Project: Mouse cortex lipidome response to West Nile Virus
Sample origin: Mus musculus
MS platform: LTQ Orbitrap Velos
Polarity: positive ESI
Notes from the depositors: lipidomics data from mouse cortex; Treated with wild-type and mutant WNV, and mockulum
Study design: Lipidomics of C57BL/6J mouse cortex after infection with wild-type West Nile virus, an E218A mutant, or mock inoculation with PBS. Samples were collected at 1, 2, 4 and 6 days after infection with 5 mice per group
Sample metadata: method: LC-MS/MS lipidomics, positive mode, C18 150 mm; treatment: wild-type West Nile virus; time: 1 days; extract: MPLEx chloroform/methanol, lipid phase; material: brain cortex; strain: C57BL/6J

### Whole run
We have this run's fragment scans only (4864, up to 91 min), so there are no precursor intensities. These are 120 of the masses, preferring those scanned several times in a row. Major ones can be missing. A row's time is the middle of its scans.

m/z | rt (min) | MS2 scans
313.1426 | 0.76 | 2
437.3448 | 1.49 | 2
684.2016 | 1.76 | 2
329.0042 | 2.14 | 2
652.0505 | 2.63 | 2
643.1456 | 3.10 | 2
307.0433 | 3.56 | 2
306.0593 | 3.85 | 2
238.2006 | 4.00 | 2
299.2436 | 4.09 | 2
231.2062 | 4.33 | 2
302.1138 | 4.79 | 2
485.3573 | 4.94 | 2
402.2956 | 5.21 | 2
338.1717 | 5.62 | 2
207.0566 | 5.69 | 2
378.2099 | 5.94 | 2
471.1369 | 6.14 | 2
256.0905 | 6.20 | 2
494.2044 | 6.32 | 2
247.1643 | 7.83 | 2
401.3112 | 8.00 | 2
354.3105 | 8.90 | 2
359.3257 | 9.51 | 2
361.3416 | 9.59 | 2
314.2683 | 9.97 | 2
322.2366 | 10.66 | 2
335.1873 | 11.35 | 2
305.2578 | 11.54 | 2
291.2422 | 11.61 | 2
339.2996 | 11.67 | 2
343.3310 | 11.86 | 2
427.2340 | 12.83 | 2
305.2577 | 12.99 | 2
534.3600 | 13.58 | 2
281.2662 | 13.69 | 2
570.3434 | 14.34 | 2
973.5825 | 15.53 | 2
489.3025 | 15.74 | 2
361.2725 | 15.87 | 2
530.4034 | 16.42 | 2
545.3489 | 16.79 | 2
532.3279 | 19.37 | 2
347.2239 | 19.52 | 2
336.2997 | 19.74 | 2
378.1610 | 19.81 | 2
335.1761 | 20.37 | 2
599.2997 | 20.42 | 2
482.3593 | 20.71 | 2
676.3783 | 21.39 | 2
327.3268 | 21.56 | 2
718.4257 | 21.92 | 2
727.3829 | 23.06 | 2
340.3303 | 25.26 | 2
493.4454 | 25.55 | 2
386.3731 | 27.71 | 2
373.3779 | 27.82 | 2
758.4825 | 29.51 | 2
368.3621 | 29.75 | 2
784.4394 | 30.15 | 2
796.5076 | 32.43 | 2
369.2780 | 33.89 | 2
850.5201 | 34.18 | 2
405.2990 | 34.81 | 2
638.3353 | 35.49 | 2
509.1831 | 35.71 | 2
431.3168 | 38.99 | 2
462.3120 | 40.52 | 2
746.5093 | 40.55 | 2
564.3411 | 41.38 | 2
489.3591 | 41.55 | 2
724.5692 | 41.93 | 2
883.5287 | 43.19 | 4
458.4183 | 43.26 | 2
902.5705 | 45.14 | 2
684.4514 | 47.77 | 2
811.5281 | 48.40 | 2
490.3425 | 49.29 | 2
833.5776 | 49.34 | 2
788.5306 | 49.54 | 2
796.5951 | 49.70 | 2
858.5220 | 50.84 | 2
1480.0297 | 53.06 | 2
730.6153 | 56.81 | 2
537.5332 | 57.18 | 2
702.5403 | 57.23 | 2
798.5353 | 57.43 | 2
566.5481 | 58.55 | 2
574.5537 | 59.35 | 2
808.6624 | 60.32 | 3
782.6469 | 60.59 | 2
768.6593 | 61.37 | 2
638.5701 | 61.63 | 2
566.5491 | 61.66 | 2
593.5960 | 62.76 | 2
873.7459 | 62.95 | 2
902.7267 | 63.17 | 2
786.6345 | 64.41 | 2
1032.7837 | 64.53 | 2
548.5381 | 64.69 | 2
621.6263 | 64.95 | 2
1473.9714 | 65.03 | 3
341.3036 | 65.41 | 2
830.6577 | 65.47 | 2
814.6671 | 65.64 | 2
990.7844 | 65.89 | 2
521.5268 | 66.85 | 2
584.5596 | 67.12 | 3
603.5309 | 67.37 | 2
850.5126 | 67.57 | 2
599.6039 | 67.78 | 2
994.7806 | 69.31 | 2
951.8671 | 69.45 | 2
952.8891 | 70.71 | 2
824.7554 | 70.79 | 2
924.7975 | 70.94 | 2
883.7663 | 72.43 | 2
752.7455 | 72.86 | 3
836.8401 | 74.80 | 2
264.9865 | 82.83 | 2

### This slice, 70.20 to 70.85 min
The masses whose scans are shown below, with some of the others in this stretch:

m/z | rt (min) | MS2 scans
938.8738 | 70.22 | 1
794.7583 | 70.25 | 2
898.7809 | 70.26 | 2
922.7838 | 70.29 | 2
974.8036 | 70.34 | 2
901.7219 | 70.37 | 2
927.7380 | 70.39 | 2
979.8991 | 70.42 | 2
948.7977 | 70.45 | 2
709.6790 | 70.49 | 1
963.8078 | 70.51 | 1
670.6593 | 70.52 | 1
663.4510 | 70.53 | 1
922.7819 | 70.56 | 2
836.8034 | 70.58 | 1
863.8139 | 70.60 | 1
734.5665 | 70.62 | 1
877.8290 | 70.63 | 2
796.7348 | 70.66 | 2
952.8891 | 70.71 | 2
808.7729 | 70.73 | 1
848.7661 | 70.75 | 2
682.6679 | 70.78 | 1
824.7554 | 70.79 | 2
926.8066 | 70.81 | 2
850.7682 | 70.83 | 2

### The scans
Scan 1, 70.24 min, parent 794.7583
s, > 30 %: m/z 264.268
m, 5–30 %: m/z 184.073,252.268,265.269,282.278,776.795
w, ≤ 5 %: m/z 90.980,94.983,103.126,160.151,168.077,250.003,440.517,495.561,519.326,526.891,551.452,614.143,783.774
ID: Tentative composition C50H100NO5+. This scan alone may not settle the call.

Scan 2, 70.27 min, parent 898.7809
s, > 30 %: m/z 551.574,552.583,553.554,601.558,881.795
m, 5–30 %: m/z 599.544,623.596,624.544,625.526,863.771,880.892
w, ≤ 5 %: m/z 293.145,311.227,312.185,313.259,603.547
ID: C57H104NO6+; most likely C57H100O6 as [M+NH4]+. No structure assigned. Class: Glycerolipids. This scan alone may not settle the call.

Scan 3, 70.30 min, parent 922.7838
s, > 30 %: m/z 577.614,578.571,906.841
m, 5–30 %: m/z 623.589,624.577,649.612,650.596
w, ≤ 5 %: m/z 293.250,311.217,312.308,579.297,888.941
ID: Tentative composition C59H104NO6+.

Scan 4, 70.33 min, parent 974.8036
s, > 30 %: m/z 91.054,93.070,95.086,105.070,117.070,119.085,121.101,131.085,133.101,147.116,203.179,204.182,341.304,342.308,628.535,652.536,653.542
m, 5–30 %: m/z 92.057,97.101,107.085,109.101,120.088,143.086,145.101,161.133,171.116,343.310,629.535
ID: Composition C63H106NO6+; not identified further. Class: Glycerolipids. What was isolated is the M+2 isotope of that ion.

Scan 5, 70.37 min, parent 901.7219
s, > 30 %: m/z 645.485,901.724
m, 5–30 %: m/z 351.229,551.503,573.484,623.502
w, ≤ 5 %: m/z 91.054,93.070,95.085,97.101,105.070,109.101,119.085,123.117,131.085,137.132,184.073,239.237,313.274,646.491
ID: Tentative composition C57H98NaO6+.

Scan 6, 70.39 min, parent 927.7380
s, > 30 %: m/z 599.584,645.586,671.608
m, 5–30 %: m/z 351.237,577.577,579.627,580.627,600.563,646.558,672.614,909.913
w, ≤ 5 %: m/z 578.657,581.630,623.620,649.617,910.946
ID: Composition C59H100NaO6+; not identified further. This scan alone may not settle the call.

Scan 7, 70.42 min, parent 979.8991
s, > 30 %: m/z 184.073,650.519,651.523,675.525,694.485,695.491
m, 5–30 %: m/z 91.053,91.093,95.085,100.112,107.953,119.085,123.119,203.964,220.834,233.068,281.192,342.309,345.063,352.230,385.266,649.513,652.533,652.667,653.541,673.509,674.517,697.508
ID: Low-mass fragments fit 119.085 C9H11+, 100.112 C6H14N+, 95.085 C7H11+.

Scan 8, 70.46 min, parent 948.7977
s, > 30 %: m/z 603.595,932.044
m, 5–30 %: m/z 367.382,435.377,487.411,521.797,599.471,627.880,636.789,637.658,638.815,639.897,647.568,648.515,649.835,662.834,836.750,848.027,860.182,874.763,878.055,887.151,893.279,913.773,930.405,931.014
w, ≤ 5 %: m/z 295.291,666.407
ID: Tentative composition C61H106NO6+.

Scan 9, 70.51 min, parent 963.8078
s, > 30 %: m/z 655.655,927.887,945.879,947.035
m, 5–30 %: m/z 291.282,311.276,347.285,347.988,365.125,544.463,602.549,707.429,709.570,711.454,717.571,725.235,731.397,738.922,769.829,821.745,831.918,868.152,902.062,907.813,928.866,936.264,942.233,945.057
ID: Tentative composition C61H107N2O6+. This ion alone may not settle the call.

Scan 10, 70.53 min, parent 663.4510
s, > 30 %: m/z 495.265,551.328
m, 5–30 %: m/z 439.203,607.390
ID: [M+H]+, C42H63O4P, CC(C)(C)c1ccc(OP(=O)(Oc2ccc(C(C)(C)C)cc2C(C)(C)C)Oc2ccc(C(C)(C)C)cc2C(C)(C)C)c(C(C)(C)C)c1, Tris(2,4-di-tert-butylphenyl)phosphate [level 2]

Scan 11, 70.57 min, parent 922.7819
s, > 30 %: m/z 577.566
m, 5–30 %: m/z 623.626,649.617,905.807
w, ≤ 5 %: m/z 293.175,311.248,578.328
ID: Tentative composition C59H104NO6+.

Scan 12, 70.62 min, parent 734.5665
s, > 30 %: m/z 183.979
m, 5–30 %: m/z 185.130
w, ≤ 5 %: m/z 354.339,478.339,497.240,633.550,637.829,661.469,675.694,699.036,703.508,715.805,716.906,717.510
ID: Composition C40H81NO8P+; not identified further.

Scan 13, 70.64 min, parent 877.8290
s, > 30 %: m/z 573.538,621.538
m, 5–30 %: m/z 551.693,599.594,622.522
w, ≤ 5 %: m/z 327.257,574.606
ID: Tentative composition C55H109N2O5+. This ion alone may not settle the call.

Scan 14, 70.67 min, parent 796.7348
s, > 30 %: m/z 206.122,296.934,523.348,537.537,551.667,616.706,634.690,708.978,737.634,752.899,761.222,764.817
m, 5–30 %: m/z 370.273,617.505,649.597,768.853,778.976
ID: Tentative composition C49H98NO6+.

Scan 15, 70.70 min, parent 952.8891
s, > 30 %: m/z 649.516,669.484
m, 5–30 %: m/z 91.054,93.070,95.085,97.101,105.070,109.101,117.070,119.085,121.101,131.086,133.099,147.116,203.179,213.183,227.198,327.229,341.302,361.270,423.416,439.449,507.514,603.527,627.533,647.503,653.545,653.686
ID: Low-mass fragments fit 121.101 C9H13+, 119.085 C9H11+, 105.070 C8H9+, 97.101 C7H13+, 95.085 C7H11+.

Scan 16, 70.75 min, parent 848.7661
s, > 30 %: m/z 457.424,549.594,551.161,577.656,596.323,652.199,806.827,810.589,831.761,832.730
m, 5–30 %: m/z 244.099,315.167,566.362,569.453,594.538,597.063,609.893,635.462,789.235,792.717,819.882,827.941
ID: Tentative composition C53H102NO6+.

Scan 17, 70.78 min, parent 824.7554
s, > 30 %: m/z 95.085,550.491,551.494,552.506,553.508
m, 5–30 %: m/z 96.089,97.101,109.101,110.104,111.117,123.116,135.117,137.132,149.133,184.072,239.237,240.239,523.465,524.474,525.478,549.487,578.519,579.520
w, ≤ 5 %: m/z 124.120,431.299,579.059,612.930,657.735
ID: Low-mass fragments fit 137.132 C10H17+, 123.116 C9H15+, 109.101 C8H13+, 97.101 C7H13+, 95.085 C7H11+.

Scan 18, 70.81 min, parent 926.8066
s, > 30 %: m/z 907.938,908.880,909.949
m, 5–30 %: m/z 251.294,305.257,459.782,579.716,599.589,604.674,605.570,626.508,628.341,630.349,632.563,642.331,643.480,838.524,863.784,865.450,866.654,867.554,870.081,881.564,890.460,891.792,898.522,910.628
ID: Tentative composition C59H106NO6+. What was isolated is the M+2 isotope of that ion.

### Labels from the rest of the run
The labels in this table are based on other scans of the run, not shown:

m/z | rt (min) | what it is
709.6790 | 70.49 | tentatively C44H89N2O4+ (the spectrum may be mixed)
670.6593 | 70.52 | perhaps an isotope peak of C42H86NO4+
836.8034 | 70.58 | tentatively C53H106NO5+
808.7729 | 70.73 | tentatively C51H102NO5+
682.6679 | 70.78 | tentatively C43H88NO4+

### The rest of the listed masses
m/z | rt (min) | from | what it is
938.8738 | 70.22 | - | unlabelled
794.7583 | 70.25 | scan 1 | tentatively C50H100NO5+
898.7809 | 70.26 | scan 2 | probably C57H100O6 [M+NH4]+
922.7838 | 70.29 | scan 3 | tentatively C59H104NO6+
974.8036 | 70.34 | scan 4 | perhaps an isotope peak of C63H106NO6+
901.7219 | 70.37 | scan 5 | tentatively C57H98NaO6+
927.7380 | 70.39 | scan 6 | probably C59H100NaO6+
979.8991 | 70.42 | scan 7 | unlabelled
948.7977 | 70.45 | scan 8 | tentatively C61H106NO6+
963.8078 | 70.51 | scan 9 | tentatively C61H107N2O6+
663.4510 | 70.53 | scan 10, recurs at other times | putatively Tris(2,4-di-tert-butylphenyl)phosphate, C42H63O4P [M+H]+, usually a lab contaminant (perhaps background, or a peak's tail)
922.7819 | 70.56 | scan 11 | tentatively C59H104NO6+
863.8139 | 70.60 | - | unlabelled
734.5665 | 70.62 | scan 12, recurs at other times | C40H81NO8P+ (perhaps background, or a peak's tail)
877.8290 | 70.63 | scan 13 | tentatively C55H109N2O5+
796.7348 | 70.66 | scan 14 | tentatively C49H98NO6+
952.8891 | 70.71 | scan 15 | unlabelled
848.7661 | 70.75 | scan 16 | tentatively C53H102NO6+
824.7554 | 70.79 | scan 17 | unlabelled
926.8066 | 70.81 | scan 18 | perhaps an isotope peak of C59H106NO6+
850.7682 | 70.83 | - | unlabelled